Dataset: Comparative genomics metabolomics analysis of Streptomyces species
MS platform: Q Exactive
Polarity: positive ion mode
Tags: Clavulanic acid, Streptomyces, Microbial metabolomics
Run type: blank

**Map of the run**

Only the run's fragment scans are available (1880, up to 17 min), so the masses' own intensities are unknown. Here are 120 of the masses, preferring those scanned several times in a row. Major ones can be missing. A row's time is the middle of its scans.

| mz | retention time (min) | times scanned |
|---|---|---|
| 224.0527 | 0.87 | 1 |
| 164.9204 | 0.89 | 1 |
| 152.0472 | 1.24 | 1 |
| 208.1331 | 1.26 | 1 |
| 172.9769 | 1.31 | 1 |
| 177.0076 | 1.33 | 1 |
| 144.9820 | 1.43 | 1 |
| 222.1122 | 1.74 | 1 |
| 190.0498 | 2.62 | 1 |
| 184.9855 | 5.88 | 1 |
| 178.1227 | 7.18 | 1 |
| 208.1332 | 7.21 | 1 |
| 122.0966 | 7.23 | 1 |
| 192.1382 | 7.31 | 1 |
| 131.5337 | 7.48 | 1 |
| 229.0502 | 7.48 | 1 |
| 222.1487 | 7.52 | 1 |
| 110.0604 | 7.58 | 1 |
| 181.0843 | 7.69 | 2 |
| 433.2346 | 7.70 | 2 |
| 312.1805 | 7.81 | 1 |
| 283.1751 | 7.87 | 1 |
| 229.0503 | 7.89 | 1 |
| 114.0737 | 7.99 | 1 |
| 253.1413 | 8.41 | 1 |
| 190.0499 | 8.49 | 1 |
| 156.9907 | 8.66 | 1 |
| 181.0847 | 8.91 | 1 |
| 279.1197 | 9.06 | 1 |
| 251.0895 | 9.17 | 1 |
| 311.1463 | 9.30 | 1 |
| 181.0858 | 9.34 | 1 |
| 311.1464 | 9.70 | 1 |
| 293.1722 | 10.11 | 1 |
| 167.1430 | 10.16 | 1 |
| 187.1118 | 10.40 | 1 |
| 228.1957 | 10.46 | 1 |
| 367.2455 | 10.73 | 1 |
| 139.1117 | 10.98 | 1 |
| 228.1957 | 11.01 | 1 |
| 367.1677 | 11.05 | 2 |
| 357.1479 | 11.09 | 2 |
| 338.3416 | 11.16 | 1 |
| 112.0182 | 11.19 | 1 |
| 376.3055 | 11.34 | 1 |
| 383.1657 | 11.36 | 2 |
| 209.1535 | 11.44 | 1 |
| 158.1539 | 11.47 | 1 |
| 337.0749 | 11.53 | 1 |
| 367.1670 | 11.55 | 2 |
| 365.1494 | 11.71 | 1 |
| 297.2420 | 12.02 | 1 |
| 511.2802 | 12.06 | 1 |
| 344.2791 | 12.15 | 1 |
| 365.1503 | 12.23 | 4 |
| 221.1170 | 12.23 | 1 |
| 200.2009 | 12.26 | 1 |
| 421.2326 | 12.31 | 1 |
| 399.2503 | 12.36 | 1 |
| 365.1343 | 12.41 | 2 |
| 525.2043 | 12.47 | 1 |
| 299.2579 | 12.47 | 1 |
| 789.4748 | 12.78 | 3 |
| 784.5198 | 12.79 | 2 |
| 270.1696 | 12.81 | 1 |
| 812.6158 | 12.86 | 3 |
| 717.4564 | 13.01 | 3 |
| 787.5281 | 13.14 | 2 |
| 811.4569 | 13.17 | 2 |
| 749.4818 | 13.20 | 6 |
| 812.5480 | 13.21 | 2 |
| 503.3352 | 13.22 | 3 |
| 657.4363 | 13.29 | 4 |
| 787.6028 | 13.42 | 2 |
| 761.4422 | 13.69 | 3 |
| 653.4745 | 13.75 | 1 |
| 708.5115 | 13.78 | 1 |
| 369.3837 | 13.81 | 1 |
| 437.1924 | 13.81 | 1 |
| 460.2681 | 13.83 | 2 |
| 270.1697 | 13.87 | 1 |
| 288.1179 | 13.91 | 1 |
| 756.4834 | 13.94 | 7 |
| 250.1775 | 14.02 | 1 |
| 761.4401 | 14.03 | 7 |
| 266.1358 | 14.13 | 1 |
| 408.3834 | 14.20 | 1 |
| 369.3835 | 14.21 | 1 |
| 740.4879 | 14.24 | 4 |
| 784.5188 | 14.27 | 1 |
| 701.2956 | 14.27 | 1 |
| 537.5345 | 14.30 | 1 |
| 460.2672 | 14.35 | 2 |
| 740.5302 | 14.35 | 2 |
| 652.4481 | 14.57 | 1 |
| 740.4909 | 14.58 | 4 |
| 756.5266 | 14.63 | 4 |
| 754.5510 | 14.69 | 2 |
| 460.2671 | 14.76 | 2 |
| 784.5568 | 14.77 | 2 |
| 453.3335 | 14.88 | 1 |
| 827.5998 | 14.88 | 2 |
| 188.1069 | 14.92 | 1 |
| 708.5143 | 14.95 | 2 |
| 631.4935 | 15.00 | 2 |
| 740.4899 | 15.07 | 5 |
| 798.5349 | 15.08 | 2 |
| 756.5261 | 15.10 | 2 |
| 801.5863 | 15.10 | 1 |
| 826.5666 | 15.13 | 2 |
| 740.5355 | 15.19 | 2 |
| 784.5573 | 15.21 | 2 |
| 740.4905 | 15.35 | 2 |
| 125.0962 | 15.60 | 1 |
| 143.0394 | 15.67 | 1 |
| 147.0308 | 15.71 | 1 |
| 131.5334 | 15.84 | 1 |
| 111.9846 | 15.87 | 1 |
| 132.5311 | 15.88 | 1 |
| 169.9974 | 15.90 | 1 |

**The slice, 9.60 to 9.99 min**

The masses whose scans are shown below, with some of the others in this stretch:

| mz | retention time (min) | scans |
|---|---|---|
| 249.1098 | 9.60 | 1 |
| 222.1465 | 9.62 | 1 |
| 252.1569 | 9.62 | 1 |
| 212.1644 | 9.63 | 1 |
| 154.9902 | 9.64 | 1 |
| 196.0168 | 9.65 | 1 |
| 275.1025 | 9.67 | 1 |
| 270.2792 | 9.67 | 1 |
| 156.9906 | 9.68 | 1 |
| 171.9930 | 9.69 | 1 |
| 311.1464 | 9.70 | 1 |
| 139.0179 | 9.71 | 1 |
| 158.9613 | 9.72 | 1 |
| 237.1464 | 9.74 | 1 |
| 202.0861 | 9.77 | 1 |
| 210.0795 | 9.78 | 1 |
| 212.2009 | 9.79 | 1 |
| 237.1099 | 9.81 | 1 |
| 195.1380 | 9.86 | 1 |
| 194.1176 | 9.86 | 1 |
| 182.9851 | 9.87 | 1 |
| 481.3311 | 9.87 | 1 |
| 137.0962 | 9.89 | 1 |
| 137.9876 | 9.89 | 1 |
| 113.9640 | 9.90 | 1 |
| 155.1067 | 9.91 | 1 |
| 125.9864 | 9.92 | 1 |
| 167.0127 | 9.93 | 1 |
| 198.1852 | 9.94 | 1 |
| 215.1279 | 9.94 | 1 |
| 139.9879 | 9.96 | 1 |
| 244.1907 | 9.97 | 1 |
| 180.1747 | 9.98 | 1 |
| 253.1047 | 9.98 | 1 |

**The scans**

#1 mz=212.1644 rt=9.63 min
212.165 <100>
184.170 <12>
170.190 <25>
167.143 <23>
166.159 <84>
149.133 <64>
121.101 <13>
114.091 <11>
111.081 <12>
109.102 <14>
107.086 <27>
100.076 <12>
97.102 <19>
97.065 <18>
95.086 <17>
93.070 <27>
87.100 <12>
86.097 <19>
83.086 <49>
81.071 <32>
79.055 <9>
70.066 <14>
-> The ion is C12H22NO2+.
Annotated peaks: 212.165 = precursor; 184.170 = C11H22NO+ loss of CO; 167.143 = C11H19O+ loss of CH3NO; 166.159 = C11H20N+ loss of CH2O2; 149.133 = C11H17+ loss of CH5NO2; 121.101 = C9H13+ loss of C3H9NO2; 114.091 = C6H12NO+ loss of C6H10O; 111.081 = C7H11O+; 109.102 = C8H13+; 107.086 = C8H11+; 100.076 = C5H10NO+; 97.102 = C7H13+; 97.065 = C6H9O+; 95.086 = C7H11+; 93.070 = C7H9+; 86.097 = C5H12N+; 83.086 = C6H11+; 81.071 = C6H9+; 79.055 = C6H7+; 70.066 = C4H8N+

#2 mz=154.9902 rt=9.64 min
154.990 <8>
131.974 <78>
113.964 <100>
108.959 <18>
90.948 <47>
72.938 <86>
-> Reads as inorganic or metal-containing ion.

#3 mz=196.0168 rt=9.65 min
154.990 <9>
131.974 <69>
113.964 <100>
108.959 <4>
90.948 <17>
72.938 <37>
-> Reads as inorganic or metal-containing ion.

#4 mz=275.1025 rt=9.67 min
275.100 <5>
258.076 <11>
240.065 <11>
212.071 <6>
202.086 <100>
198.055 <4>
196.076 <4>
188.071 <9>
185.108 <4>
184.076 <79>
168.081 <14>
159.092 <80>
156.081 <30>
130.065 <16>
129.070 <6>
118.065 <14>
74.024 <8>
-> Formula C14H14N2O4 ([M+H]+), rings plus double bonds: 9. No structure assigned.
Annotated peaks: 275.100 = precursor; 258.076 = C14H12NO4+ loss of NH3; 240.065 = C14H10NO3+ loss of H2O + NH3; 212.071 = C13H10NO2+ loss of CH5NO2; 202.086 = C12H12NO2+ loss of C2H3NO2; 198.055 = C12H8NO2+ loss of C2H7NO2; 196.076 = C13H10NO+ loss of CH5NO3; 188.071 = C11H10NO2+ loss of C3H5NO2; 185.108 = C12H13N2+ loss of C2H2O4; 184.076 = C12H10NO+ loss of C2H5NO3; 168.081 = C12H10N+; 159.092 = C10H11N2+; 156.081 = C11H10N+; 130.065 = C9H8N+; 129.070 = C10H9+; 118.065 = C8H8N+; 74.024 = C2H4NO2+

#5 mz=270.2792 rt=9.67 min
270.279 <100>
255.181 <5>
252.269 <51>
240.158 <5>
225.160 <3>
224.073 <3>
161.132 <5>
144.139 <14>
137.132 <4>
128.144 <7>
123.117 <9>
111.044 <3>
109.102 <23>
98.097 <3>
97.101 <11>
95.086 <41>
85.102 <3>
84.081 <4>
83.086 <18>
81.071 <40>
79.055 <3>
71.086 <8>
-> C17H36NO+; most likely C17H35NO as [M+H]+. No structure assigned.
Annotated peaks: 270.279 = precursor; 252.269 = C17H34N+ loss of H2O; 144.139 = C8H18NO+; 137.132 = C10H17+; 128.144 = C8H18N+; 123.117 = C9H15+; 109.102 = C8H13+; 98.097 = C6H12N+; 97.101 = C7H13+; 95.086 = C7H11+; 85.102 = C6H13+; 84.081 = C5H10N+; 83.086 = C6H11+; 81.071 = C6H9+; 79.055 = C6H7+; 71.086 = C5H11+

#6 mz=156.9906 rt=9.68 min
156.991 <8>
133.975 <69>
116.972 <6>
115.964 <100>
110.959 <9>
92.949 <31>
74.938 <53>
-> Reads as inorganic or metal-containing ion.

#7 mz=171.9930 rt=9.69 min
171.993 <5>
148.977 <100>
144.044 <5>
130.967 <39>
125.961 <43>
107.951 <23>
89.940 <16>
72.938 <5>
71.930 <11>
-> Reads as inorganic or metal-containing ion.

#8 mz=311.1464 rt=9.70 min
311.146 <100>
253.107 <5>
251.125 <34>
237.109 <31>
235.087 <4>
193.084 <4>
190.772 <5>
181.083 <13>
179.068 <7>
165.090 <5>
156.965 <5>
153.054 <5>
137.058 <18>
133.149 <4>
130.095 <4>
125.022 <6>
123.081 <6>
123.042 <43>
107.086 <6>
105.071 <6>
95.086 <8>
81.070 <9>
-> Tentative composition C14H24NaO6+.
Annotated peaks: 311.146 = precursor; 251.125 = C12H20NaO4+ loss of C2H4O2; 193.084 = C9H14NaO3+; 181.083 = C8H14NaO3+; 179.068 = C8H12NaO3+; 165.090 = C10H13O2+; 153.054 = C8H9O3+; 137.058 = C6H10NaO2+; 125.022 = C4H6NaO3+; 123.081 = C8H11O+; 123.042 = C5H8NaO2+; 107.086 = C8H11+; 105.071 = C8H9+; 95.086 = C7H11+; 81.070 = C6H9+

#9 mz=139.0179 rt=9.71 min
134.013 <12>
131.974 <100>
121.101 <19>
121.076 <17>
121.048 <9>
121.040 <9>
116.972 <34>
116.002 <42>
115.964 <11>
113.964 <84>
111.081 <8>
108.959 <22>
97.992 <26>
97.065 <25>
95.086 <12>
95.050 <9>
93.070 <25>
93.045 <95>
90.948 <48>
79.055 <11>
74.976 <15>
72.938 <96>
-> Reads as inorganic or metal-containing ion. A better scan would help confirm this.

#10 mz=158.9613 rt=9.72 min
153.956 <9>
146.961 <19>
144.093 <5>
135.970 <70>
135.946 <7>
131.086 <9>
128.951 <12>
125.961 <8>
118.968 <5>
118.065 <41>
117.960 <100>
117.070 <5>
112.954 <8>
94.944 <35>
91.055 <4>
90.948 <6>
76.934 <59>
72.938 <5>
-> Reads as salt cluster ion.

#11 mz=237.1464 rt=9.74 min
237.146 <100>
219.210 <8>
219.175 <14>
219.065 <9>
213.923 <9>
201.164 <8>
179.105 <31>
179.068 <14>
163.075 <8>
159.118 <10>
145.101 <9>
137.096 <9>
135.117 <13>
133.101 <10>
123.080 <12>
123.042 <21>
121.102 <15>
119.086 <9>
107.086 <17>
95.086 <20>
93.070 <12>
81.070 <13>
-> Tentative composition C12H22NaO3+. This ion alone may not settle the call.
Annotated peaks: 237.146 = precursor; 179.105 = C9H16NaO2+ loss of C3H6O; 179.068 = C8H12NaO3+ loss of C4H10; 159.118 = C12H15+; 145.101 = C11H13+; 137.096 = C9H13O+; 135.117 = C10H15+; 133.101 = C10H13+; 123.080 = C8H11O+; 123.042 = C5H8NaO2+; 121.102 = C9H13+; 119.086 = C9H11+; 107.086 = C8H11+; 95.086 = C7H11+; 93.070 = C7H9+; 81.070 = C6H9+

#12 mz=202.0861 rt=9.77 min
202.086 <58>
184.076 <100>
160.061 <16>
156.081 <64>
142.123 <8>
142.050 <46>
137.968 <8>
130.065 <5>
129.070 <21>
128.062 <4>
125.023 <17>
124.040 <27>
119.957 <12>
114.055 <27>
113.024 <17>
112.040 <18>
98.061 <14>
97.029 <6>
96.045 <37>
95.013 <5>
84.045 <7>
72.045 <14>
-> Losses from the precursor: H2O to 184.076, CH2O2 to 156.081, C6H6 to 124.040. Fragments with one fitting formula: 156.081 C11H10N+, 130.065 C9H8N+, 129.070 C10H9+, 124.040 C6H6NO2+, 112.040 C5H6NO2+, 98.061 C5H8NO+, 97.029 C5H5O2+, 96.045 C5H6NO+, 95.013 C5H3O2+, 84.045 C4H6NO+, 72.045 C3H6NO+. Formula: undetermined. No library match.

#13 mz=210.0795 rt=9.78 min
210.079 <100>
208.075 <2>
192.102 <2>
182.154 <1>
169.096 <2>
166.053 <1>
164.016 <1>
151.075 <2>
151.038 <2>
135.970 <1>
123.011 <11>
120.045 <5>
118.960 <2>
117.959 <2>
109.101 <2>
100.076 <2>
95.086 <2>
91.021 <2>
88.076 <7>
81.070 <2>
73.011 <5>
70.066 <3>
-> [M+H]+ of C7H15NO4S; best candidate, uncertain: 3[N-Morpholino]propane sulfonic acid, O=S(=O)(O)CCCN1CCOCC1. Likely class: Oxazinanes.
Possible structures for C7H15NO4S [M+H]+ (probability): 0.58 3[N-Morpholino]propane sulfonic acid, O=S(=O)(O)CCCN1CCOCC1; 0.42 not listed
Annotated peaks: 166.053 = C5H12NO3S+ loss of C2H4O; 123.011 = C3H7O3S+ loss of C4H9NO; 120.045 = C7H6NO+; 100.076 = C5H10NO+; 95.086 = C7H11+; 91.021 = C3H7OS+; 88.076 = C4H10NO+; 81.070 = C6H9+; 73.011 = C3H5S+; 70.066 = C4H8N+

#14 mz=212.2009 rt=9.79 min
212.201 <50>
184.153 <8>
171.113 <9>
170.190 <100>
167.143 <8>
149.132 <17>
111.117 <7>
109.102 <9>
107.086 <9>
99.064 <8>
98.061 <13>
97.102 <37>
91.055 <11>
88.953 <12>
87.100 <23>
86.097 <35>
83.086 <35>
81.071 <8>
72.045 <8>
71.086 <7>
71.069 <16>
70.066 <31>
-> C13H26NO+; most likely C13H25NO as [M+H]+. No structure assigned.
Possible structures for C13H25NO [M+H]+ (probability): 0.15 N-undec-10-enylacetamide, C=CCCCCCCCCCNC(C)=O; 0.85 not listed
Annotated peaks: 212.201 = precursor; 170.190 = C11H24N+ loss of C2H2O; 167.143 = C11H19O+ loss of C2H7N; 149.132 = C11H17+; 111.117 = C8H15+; 109.102 = C8H13+; 107.086 = C8H11+; 98.061 = C5H8NO+; 97.102 = C7H13+; 91.055 = C7H7+; 86.097 = C5H12N+; 83.086 = C6H11+; 81.071 = C6H9+; 72.045 = C3H6NO+; 71.086 = C5H11+; 70.066 = C4H8N+

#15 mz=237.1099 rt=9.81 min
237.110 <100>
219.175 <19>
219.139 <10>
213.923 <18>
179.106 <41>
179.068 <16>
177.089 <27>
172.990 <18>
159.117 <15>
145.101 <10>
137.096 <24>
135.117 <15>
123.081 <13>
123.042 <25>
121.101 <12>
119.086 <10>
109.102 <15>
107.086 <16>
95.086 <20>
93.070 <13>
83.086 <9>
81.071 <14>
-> C11H18NaO4+; most likely C11H18O4 as [M+Na]+. No structure assigned.
Annotated peaks: 237.110 = precursor; 179.068 = C8H12NaO3+ loss of C3H6O; 177.089 = C9H14NaO2+ loss of C2H4O2; 145.101 = C11H13+; 137.096 = C9H13O+; 135.117 = C10H15+; 123.081 = C8H11O+; 123.042 = C5H8NaO2+; 121.101 = C9H13+; 119.086 = C9H11+; 109.102 = C8H13+; 107.086 = C8H11+; 95.086 = C7H11+; 93.070 = C7H9+; 83.086 = C6H11+; 81.071 = C6H9+

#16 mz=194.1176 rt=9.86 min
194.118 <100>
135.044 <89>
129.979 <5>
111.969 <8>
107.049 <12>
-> Tentatively (4-carboxyphenyl)methyl-trimethylazanium, C[N+](C)(C)Cc1ccc(C(=O)O)cc1 or a related isomer (C11H16NO2, [M]+).
Possible structures for C11H16NO2 [M]+ (probability): 0.49 (4-carboxyphenyl)methyl-trimethylazanium, C[N+](C)(C)Cc1ccc(C(=O)O)cc1; 0.06 (3-carboxyphenyl)methyl-trimethylazanium, C[N+](C)(C)Cc1cccc(C(=O)O)c1; 0.45 not listed
Annotated peaks: 194.118 = precursor; 135.044 = C8H7O2+ loss of C3H9N; 107.049 = C7H7O+ loss of C4H9NO

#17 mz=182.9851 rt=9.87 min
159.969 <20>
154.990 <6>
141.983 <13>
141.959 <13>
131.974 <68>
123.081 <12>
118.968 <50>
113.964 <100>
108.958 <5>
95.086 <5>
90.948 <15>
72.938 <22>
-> Reads as inorganic or metal-containing ion.

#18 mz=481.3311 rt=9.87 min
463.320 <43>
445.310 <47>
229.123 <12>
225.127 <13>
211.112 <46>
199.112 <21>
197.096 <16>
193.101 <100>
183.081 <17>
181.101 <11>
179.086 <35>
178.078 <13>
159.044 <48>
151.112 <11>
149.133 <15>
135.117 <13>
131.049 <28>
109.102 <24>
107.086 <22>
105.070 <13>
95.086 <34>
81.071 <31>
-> The ion is C31H45O4+.
Annotated peaks: 445.310 = C31H41O2+ loss of 2 H2O; 229.123 = C15H17O2+; 225.127 = C16H17O+; 211.112 = C15H15O+; 199.112 = C14H15O+; 197.096 = C14H13O+; 193.101 = C15H13+; 183.081 = C13H11O+; 181.101 = C14H13+; 179.086 = C14H11+; 178.078 = C14H10+•; 159.044 = C10H7O2+; 151.112 = C10H15O+; 149.133 = C11H17+; 135.117 = C10H15+; 131.049 = C9H7O+; 109.102 = C8H13+; 107.086 = C8H11+; 105.070 = C8H9+; 95.086 = C7H11+; 81.071 = C6H9+

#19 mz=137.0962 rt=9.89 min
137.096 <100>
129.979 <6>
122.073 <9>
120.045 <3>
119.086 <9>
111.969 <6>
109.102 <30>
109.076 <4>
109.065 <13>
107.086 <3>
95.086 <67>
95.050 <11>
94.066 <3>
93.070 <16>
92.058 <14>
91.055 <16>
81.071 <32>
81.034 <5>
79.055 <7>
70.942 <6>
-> The ion is C9H13O+.
Annotated peaks: 137.096 = precursor; 122.073 = C8H10O+•; 119.086 = C9H11+ loss of H2O; 109.102 = C8H13+ loss of CO; 109.065 = C7H9O+ loss of C2H4; 107.086 = C8H11+ loss of CH2O; 95.086 = C7H11+ loss of C2H2O; 95.050 = C6H7O+ loss of C3H6; 93.070 = C7H9+ loss of C2H4O; 91.055 = C7H7+ loss of C2H6O; 81.071 = C6H9+ loss of C3H4O; 81.034 = C5H5O+ loss of C4H8; 79.055 = C6H7+ loss of C3H6O

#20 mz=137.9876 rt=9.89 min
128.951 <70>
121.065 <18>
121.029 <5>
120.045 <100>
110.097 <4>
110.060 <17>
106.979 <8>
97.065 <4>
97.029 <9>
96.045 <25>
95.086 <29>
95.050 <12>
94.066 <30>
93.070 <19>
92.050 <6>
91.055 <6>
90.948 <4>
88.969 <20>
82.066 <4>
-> Probably not a sample metabolite as such: iron adduct ion, FeC4H6N2+.

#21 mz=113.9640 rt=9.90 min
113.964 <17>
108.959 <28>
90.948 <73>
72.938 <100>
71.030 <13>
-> Probably not a sample metabolite as such: iron adduct ion, FeC2H4NO+.

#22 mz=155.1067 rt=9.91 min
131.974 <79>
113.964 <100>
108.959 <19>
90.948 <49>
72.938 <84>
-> The ion is C9H15O2+. A better scan would help confirm this. Some main peaks are unassigned, so the spectrum may be mixed.

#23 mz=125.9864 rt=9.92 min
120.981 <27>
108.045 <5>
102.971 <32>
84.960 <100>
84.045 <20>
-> Probably not a sample metabolite as such: calcium adduct ion, CaC3H4NO2+.

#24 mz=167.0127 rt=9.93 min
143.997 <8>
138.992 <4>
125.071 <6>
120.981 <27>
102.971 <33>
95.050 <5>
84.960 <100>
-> Reads as inorganic or metal-containing ion.

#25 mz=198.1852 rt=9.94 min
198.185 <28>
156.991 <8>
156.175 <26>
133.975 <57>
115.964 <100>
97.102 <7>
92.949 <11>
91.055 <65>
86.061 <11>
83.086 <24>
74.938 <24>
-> The ion is C12H24NO+. A better scan would help confirm this. Some main peaks are unassigned, so the spectrum may be mixed.

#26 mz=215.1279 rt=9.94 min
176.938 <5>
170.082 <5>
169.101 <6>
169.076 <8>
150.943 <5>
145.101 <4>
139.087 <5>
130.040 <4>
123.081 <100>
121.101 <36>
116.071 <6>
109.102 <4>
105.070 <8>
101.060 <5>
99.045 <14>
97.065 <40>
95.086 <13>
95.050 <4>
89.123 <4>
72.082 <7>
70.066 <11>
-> Fragments with one fitting formula: 139.087 C7H11N2O+, 123.081 C8H11O+, 121.101 C9H13+, 101.060 C5H9O2+, 99.045 C5H7O2+, 97.065 C6H9O+, 95.086 C7H11+, 70.066 C4H8N+. Formula: undetermined. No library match.

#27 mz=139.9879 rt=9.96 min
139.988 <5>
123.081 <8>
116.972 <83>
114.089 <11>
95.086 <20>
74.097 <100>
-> Reads as inorganic or metal-containing ion. A better scan would help confirm this.

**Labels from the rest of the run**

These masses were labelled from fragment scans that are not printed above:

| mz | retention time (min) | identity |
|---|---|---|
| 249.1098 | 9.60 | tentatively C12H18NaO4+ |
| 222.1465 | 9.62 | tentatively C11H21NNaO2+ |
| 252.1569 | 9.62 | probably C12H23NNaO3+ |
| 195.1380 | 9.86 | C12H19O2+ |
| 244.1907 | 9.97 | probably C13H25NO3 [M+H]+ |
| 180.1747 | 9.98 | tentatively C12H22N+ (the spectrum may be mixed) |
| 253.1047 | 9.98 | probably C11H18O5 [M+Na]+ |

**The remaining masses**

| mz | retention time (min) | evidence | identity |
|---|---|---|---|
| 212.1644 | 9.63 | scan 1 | C12H22NO2+ |
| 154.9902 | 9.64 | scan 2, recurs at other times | probably an inorganic or metal-containing ion (perhaps background, or a peak's tail) |
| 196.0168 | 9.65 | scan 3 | probably an inorganic or metal-containing ion |
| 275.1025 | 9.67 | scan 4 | probably C14H14N2O4 [M+H]+ |
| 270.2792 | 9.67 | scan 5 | probably C17H35NO [M+H]+ |
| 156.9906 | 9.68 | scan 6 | probably an inorganic or metal-containing ion |
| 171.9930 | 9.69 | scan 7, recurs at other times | probably an inorganic or metal-containing ion (perhaps background, or a peak's tail) |
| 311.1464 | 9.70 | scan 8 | tentatively C14H24NaO6+ |
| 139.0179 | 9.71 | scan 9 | probably an inorganic or metal-containing ion |
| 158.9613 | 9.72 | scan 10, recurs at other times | probably a salt cluster ion (perhaps background, or a peak's tail) |
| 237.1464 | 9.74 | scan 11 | tentatively C12H22NaO3+ |
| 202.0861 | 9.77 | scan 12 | unassigned |
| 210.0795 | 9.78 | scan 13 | tentatively 3[N-Morpholino]propane sulfonic acid, C7H15NO4S [M+H]+, usually a lab contaminant |
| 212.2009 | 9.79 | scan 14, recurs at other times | probably C13H25NO [M+H]+ (perhaps background, or a peak's tail) |
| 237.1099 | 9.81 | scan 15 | probably C11H18O4 [M+Na]+ |
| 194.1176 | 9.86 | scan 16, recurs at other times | tentatively (4-carboxyphenyl)methyl-trimethylazanium or an isomer, C11H16NO2 [M]+, usually a lab contaminant (perhaps background, or a peak's tail) |
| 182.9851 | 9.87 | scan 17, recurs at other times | probably an inorganic or metal-containing ion (perhaps background, or a peak's tail) |
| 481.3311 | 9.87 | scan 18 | C31H45O4+ |
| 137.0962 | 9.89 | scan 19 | C9H13O+ |
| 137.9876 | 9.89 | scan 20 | probably an iron adduct ion |
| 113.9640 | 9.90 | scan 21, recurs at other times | probably an iron adduct ion (perhaps background, or a peak's tail) |
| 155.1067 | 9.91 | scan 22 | probably C9H15O2+ (the spectrum may be mixed) |
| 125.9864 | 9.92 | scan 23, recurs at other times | probably a calcium adduct ion (perhaps background, or a peak's tail) |
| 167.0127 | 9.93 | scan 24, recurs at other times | probably an inorganic or metal-containing ion (perhaps background, or a peak's tail) |
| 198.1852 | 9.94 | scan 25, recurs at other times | probably C12H24NO+ (the spectrum may be mixed) (perhaps background, or a peak's tail) |
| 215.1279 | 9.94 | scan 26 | unassigned |
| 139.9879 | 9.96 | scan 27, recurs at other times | probably an inorganic or metal-containing ion (perhaps background, or a peak's tail) |